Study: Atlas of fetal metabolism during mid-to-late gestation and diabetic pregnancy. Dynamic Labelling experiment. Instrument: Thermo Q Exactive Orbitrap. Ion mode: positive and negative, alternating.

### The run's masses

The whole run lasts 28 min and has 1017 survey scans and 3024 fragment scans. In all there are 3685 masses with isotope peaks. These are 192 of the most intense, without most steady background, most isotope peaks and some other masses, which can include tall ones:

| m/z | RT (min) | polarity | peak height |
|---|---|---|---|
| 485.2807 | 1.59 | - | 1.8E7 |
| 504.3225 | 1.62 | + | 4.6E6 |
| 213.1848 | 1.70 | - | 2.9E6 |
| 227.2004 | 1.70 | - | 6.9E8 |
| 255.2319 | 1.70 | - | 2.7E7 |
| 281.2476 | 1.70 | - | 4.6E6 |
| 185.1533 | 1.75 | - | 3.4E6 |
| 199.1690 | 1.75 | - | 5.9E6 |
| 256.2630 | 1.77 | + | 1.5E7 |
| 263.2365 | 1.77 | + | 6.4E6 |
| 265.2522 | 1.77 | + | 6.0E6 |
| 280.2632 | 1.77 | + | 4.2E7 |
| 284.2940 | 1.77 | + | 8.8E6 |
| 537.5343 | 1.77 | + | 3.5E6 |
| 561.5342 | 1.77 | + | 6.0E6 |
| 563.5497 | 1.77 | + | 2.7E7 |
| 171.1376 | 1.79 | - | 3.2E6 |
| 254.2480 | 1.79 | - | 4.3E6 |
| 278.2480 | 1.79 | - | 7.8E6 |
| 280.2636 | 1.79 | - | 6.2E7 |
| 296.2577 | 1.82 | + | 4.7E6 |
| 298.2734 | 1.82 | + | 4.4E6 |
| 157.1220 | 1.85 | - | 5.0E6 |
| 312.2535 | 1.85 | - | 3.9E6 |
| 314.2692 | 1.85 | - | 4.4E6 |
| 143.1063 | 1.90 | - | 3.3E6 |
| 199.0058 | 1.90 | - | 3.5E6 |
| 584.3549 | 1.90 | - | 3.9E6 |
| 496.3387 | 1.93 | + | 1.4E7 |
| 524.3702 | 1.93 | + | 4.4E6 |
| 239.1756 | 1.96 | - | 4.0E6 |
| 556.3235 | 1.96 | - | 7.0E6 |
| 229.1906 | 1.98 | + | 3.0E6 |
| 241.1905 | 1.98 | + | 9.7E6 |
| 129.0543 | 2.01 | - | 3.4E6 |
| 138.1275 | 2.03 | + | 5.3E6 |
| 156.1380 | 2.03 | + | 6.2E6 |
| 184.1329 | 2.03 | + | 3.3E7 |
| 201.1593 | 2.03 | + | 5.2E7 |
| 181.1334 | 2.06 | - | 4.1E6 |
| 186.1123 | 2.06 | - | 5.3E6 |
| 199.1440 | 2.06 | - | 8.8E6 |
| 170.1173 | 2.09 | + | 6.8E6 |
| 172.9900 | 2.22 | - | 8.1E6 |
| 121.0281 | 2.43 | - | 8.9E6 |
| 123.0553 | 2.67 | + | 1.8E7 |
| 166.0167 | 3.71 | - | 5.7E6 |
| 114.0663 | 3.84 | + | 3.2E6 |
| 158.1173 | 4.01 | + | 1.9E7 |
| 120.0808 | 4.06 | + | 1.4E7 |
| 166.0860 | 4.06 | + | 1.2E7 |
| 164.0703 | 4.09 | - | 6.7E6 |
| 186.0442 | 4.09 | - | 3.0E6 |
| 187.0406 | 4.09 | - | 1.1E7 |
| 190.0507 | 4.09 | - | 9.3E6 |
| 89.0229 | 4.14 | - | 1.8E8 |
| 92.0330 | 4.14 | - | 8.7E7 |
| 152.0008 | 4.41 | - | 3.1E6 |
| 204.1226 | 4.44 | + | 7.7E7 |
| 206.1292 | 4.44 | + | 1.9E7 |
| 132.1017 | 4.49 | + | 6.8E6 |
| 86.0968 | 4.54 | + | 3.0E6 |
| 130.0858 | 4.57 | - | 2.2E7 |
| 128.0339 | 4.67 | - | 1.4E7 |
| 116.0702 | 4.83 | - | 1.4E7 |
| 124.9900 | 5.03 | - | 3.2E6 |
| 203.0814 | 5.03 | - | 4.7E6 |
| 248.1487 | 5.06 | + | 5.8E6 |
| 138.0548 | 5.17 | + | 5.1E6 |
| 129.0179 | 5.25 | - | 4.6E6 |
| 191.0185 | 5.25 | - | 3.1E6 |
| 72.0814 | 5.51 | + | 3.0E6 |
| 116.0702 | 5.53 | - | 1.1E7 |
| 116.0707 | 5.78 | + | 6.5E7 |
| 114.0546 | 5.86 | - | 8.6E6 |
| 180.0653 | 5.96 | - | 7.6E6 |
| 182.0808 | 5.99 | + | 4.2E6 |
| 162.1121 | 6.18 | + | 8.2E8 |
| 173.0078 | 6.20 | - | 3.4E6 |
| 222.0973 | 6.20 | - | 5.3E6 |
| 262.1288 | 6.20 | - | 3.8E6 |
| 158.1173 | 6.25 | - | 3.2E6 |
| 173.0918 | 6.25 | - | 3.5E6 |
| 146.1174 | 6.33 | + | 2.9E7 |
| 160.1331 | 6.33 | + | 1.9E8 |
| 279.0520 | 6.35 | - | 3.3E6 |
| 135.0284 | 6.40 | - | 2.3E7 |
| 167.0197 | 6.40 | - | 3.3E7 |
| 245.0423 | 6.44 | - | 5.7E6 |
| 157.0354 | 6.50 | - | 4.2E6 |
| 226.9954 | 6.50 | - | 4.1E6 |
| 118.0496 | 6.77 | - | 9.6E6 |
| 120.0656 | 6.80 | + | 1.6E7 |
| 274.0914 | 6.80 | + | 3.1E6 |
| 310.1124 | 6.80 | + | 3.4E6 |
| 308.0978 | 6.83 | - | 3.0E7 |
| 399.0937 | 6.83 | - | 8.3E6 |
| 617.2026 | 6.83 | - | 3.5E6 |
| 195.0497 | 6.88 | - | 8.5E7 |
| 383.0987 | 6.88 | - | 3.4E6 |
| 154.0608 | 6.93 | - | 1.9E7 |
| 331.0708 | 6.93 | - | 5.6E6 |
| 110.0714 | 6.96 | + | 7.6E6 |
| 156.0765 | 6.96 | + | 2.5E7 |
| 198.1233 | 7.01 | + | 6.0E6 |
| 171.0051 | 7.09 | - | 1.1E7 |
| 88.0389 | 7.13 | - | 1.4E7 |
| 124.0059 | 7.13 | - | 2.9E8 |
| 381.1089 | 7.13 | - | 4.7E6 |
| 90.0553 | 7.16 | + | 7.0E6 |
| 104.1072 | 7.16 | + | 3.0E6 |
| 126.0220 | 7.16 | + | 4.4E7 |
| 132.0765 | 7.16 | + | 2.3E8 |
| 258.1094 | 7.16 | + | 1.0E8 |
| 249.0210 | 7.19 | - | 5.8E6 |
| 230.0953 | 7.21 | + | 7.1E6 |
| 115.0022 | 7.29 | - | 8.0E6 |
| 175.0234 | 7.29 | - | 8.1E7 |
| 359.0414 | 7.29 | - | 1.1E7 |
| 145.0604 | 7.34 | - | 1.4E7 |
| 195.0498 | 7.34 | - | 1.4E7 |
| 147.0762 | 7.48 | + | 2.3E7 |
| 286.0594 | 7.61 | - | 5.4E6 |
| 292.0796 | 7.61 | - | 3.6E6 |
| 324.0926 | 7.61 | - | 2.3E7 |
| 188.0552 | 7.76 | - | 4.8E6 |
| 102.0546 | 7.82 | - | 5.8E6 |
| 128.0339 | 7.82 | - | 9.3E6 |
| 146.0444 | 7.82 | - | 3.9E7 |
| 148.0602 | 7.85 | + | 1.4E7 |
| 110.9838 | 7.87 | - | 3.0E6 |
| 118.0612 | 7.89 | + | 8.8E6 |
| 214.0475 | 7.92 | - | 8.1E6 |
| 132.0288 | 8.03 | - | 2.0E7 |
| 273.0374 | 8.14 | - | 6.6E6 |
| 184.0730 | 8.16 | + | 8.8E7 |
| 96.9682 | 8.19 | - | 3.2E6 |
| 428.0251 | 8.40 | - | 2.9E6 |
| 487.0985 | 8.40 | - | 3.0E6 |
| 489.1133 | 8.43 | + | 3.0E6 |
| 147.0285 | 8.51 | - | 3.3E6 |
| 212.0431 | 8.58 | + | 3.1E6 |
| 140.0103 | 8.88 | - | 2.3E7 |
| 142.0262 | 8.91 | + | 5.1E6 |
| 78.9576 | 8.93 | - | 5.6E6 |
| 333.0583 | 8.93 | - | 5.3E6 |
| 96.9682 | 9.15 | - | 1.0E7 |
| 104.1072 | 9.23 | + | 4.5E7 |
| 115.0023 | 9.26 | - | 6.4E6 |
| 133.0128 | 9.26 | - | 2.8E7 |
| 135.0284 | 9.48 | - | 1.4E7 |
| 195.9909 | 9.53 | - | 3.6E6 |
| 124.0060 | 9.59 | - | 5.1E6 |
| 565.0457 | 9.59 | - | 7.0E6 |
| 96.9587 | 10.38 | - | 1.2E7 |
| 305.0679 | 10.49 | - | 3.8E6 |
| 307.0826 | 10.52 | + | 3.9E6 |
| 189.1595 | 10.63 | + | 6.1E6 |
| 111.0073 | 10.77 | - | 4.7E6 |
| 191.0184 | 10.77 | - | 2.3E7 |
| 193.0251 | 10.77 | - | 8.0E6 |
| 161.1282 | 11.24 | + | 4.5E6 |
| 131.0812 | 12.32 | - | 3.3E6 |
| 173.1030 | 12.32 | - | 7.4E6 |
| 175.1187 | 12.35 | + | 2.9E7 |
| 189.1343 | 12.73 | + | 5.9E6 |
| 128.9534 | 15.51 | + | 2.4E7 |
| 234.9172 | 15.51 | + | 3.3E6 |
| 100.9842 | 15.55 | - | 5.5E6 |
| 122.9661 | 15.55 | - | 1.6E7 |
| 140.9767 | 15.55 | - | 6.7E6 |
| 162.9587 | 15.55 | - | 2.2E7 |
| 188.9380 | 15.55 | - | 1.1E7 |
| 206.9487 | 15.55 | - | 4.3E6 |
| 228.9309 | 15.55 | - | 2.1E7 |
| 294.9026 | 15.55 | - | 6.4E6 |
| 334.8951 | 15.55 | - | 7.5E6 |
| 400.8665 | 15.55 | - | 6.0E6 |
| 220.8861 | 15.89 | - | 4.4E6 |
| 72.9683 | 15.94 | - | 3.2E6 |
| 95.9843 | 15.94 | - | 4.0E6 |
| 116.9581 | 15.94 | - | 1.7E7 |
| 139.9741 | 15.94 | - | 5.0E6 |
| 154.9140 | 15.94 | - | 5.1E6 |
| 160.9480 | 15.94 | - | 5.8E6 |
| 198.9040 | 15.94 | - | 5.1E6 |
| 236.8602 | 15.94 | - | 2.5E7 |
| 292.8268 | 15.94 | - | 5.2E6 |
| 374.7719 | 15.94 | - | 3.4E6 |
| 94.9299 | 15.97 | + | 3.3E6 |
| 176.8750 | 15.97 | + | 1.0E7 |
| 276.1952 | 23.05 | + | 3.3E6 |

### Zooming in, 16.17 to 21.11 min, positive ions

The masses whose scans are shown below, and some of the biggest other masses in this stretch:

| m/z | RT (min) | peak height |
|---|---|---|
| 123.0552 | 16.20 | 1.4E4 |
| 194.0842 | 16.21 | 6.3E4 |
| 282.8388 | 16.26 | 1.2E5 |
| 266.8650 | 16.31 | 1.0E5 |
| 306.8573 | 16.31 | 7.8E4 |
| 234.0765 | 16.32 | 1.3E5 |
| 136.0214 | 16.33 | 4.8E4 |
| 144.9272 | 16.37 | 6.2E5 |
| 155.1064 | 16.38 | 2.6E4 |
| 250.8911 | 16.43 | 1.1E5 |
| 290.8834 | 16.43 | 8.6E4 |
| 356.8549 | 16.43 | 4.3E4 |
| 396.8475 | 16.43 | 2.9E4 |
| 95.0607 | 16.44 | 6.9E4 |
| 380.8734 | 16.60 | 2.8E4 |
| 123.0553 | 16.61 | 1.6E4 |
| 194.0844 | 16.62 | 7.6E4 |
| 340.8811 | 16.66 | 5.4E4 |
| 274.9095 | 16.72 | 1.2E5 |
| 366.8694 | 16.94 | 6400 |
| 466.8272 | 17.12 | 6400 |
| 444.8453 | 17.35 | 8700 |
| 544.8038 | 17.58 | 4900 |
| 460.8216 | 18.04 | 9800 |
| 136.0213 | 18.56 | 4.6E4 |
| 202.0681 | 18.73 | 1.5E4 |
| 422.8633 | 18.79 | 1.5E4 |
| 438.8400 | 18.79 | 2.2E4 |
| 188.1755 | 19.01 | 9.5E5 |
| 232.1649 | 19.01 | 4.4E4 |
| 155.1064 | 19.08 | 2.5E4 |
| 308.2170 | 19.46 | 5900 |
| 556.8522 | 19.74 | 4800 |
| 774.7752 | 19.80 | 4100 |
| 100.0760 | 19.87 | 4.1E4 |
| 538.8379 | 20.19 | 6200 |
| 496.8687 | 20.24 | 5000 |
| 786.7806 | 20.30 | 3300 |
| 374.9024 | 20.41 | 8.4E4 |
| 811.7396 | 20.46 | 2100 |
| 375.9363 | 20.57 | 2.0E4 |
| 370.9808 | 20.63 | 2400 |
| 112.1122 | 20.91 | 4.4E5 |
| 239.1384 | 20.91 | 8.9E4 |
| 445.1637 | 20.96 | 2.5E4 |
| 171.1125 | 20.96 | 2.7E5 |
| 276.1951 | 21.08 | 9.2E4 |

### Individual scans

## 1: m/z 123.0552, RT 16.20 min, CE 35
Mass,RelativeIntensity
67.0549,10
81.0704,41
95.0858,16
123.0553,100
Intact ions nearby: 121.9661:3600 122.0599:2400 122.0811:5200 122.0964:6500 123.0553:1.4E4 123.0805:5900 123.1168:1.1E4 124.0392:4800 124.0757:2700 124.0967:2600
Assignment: The ion is C6H7N2O+. A better scan would help confirm this. The spectrum may be mixed.

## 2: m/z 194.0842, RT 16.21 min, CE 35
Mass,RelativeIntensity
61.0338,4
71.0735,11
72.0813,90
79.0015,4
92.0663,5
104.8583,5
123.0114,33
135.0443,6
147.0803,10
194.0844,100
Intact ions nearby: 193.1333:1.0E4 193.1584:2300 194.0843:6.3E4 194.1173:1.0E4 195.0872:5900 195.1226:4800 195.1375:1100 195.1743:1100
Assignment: Ion formula probably C7H16NO3S+.
Peaks:
  194.0844 = C7H16NO3S+ precursor
  123.0114 = C3H7O3S+ (loss of C4H9N)
  72.0813 = C4H10N+ (loss of C3H6O3S)

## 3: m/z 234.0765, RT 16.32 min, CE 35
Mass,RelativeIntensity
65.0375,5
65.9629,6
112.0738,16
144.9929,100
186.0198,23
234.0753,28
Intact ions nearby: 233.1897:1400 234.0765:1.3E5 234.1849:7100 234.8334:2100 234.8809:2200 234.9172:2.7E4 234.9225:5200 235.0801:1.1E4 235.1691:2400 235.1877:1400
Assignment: Ion formula probably C7H17NNaO4S+.
Chance of each structure for C7H17NO4S [M+Na]+:
  C[N+](C)(CCO)CCCS(=O)(=O)[O-]: 0.12
  not listed: 0.88
Peaks:
  234.0753 = C7H17NNaO4S+ precursor
  144.9929 = C3H6NaO3S+ (loss of C4H11NO)
  112.0738 = C4H11NNaO+ (loss of C3H6O3S)

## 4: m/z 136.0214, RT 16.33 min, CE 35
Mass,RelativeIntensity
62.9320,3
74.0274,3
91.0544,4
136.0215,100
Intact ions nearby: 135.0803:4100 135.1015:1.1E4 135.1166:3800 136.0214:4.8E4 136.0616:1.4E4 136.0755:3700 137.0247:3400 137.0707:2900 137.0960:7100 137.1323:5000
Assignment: Ion formula probably C7H6NS+.

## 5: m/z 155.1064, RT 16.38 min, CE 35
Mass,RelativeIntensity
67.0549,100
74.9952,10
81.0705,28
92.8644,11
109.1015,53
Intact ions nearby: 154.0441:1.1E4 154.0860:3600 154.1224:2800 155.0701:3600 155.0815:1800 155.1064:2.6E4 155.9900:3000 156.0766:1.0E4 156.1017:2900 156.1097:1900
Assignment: Likely formula C9H14O2 ([M+H]+, ion C9H15O2+).
Peaks:
  109.1015 = C8H13+ (loss of CH2O2)
  81.0705 = C6H9+ (loss of C3H6O2)
  67.0549 = C5H7+ (loss of C4H8O2)

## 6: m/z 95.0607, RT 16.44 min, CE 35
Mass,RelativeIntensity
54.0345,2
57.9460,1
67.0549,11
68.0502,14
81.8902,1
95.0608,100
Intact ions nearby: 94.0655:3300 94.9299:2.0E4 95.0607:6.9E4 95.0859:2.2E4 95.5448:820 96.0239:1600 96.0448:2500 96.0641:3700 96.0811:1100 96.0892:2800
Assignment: Likely formula C5H6N2 ([M+H]+, ion C5H7N2+).
Chance of each structure for C5H6N2 [M+H]+:
  2-methylpyrazine, Cc1cnccn1: 0.18
  1-Vinylimidazole, C=Cn1ccnc1: 0.07
  not listed: 0.75
Peaks:
  95.0608 = C5H7N2+ precursor
  68.0502 = C4H6N+ (loss of HCN)
  54.0345 = C3H4N+ (loss of C2H3N)

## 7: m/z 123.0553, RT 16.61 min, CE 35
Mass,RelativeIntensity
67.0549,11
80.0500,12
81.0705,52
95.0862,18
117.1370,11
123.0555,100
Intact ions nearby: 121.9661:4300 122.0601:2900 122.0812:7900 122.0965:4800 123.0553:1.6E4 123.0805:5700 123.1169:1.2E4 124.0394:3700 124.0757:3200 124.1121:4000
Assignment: The ion is C6H7N2O+. The spectrum may be mixed.

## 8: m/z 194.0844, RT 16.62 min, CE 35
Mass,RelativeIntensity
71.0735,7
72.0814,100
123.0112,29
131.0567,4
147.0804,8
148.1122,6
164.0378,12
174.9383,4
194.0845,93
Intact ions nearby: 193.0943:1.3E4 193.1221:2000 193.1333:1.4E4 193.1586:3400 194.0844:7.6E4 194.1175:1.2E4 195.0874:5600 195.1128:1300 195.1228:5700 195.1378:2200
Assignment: Ion formula probably C7H16NO3S+.
Peaks:
  194.0845 = C7H16NO3S+ precursor
  164.0378 = C5H10NO3S+ (loss of C2H6)
  123.0112 = C3H7O3S+ (loss of C4H9N)
  72.0814 = C4H10N+ (loss of C3H6O3S)

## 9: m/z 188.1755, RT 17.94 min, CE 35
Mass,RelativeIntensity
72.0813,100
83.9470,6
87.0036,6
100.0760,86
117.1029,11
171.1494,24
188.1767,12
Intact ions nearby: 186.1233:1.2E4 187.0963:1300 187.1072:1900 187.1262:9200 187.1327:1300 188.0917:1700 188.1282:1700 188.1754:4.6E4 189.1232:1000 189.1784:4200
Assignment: Tentatively N1-Acetylspermidine, CC(=O)NCCCNCCCCN (C9H21N3O, [M+H]+). Class: Carboximidic acids and derivatives.
Chance of each structure for C9H21N3O [M+H]+:
  N1-Acetylspermidine, CC(=O)NCCCNCCCCN: 0.51
  N8-Acetylspermidine, CC(=O)NCCCCNCCCN: 0.06
  not listed: 0.43
Peaks:
  188.1767 = C9H22N3O+ precursor
  171.1494 = C9H19N2O+ (loss of NH3)
  117.1029 = C5H13N2O+ (loss of C4H9N)
  100.0760 = C5H10NO+ (loss of C4H12N2)
  72.0813 = C4H10N+ (loss of C5H12N2O)

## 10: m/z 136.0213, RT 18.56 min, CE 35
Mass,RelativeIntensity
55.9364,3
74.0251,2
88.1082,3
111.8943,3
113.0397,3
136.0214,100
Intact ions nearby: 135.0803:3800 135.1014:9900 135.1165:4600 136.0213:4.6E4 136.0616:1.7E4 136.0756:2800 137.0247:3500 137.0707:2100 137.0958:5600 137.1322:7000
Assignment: Ion formula probably C7H6NS+.

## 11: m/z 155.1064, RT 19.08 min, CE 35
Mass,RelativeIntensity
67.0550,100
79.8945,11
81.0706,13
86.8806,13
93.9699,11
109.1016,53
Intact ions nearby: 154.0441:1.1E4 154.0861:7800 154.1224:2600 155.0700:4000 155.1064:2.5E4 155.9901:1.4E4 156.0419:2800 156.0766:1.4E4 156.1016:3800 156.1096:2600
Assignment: Likely formula C9H14O2 ([M+H]+, ion C9H15O2+).
Peaks:
  109.1016 = C8H13+ (loss of CH2O2)
  81.0706 = C6H9+ (loss of C3H6O2)
  67.0550 = C5H7+ (loss of C4H8O2)

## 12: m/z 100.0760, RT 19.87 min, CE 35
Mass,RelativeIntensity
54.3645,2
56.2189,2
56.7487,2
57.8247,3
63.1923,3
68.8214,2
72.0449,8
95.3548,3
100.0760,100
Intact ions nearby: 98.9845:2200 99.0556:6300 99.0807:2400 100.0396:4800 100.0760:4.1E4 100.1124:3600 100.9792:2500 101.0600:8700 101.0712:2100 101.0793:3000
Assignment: The ion is C5H10NO+. A better scan would help confirm this.

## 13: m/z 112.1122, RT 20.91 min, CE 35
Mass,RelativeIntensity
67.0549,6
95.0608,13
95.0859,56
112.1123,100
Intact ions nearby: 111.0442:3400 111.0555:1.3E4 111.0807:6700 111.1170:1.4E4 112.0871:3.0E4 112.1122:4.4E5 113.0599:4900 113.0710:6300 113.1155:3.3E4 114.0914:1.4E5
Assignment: The ion is C7H14N+.
Peaks:
  112.1123 = C7H14N+ precursor
  95.0859 = C7H11+ (loss of NH3)
  67.0549 = C5H7+ (loss of C2H7N)

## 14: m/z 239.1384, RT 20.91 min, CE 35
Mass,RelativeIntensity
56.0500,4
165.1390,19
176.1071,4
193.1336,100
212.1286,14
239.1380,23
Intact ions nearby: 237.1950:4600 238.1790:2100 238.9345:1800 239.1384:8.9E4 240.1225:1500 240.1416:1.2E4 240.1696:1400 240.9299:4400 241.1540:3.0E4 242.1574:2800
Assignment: The ion is C12H19N2O3+. Class: Carboxylic acids and derivatives.
Chance of each structure for C12H18N2O3 [M+H]+:
  O=C(O)C1C2CNCC(C2)C2CCCC(=O)N21: 0.04
  2-amino-6-(2-formyl-5-methylpyrrol-1-yl)hexanoic acid, Cc1ccc(C=O)n1CCCCC(N)C(=O)O (in silico): 0.04
  O=C(O)C1CC2(CN1)CC1(CCCC1)NC2=O: 0.03
  not listed: 0.89
Peaks:
  239.1380 = C12H19N2O3+ precursor
  212.1286 = C11H18NO3+ (loss of HCN)
  193.1336 = C11H17N2O+ (loss of CH2O2)
  176.1071 = C11H14NO+ (loss of CH5NO2)
  165.1390 = C10H17N2+ (loss of C2H2O3)
  56.0500 = C3H6N+ (loss of C9H13NO3)

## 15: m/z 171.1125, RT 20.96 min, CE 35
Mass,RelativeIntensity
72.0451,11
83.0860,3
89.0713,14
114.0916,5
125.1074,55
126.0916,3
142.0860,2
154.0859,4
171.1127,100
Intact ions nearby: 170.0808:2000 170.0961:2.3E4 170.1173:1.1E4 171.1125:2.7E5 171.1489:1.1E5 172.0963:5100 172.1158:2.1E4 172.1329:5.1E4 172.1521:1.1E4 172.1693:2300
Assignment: The ion is C8H15N2O2+.
Peaks:
  171.1127 = C8H15N2O2+ precursor
  154.0859 = C8H12NO2+ (loss of NH3)
  142.0860 = C7H12NO2+ (loss of CH3N)
  126.0916 = C7H12NO+ (loss of CH3NO)
  125.1074 = C7H13N2+ (loss of CH2O2)
  114.0916 = C6H12NO+ (loss of C2H3NO)
  89.0713 = C3H9N2O+ (loss of C5H6O)
  83.0860 = C6H11+ (loss of C2H4N2O2)
  72.0451 = C3H6NO+ (loss of C5H9NO)

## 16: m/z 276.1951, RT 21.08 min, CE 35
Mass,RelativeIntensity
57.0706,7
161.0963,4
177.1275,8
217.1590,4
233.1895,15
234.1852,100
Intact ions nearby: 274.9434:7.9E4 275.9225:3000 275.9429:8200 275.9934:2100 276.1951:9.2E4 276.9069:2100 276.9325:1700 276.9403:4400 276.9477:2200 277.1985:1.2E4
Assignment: The ion is C17H26NO2+.
Chance of each structure for C17H25NO2 [M+H]+:
  CC(C)(C)c1cc(C2CC(=O)N2)cc(C(C)(C)C)c1O (in silico): 0.10
  3-(3,5-ditert-butyl-2-hydroxyphenyl)prop-2-enamide, CC(C)(C)c1cc(C=CC(N)=O)c(O)c(C(C)(C)C)c1: 0.03
  not listed: 0.87
Peaks:
  234.1852 = C15H24NO+ (loss of C2H2O)
  233.1895 = C16H25O+ (loss of HNCO)
  217.1590 = C15H21O+ (loss of C2H5NO)
  177.1275 = C12H17O+ (loss of C5H9NO)
  161.0963 = C11H13O+ (loss of C6H13NO)
  57.0706 = C4H9+

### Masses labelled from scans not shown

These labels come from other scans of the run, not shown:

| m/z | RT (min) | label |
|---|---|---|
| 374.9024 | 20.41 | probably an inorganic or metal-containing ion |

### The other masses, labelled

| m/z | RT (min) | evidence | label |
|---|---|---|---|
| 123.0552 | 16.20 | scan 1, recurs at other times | probably C6H7N2O+ (the spectrum may be mixed) (perhaps background, or a peak's tail) |
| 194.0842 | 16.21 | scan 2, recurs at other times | tentatively C7H16NO3S+ (perhaps background, or a peak's tail) |
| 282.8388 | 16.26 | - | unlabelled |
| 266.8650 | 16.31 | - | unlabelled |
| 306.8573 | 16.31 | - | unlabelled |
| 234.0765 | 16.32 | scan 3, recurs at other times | tentatively C7H17NNaO4S+ (perhaps background, or a peak's tail) |
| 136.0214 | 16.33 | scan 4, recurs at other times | tentatively C7H6NS+ (perhaps background, or a peak's tail) |
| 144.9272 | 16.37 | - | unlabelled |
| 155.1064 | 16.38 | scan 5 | probably C9H14O2 [M+H]+ |
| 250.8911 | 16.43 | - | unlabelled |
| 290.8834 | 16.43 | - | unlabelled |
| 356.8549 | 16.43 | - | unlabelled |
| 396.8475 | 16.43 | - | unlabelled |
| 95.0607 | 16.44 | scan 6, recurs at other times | probably C5H6N2 [M+H]+ (perhaps background, or a peak's tail) |
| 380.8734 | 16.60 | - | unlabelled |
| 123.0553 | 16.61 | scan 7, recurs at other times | probably C6H7N2O+ (the spectrum may be mixed) (perhaps background, or a peak's tail) |
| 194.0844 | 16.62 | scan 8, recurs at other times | tentatively C7H16NO3S+ (perhaps background, or a peak's tail) |
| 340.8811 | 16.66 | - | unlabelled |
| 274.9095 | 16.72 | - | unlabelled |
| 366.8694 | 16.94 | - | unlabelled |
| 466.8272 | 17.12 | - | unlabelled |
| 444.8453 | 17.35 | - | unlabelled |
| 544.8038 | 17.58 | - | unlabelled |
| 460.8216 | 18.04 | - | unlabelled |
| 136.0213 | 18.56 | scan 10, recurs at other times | tentatively C7H6NS+ (perhaps background, or a peak's tail) |
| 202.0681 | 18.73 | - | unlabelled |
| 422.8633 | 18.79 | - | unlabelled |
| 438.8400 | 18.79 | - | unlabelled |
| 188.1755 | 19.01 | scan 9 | tentatively N1-Acetylspermidine, C9H21N3O [M+H]+ |
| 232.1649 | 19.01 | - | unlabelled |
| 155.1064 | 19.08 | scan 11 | probably C9H14O2 [M+H]+ |
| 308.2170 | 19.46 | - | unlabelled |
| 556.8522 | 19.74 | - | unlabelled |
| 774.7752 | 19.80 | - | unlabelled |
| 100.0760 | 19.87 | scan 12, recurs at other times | probably C5H10NO+ (perhaps background, or a peak's tail) |
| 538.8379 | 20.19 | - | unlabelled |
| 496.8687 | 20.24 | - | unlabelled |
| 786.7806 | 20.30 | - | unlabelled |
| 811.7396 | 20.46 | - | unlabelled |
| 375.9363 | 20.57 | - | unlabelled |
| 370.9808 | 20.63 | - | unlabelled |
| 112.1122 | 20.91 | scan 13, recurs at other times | C7H14N+ (perhaps background, or a peak's tail) |
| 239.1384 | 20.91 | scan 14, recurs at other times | C12H19N2O3+ (perhaps background, or a peak's tail) |
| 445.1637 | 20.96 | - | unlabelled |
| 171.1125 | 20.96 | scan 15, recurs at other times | C8H15N2O2+ (perhaps background, or a peak's tail) |
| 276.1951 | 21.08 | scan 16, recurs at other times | C17H26NO2+ (perhaps background, or a peak's tail) |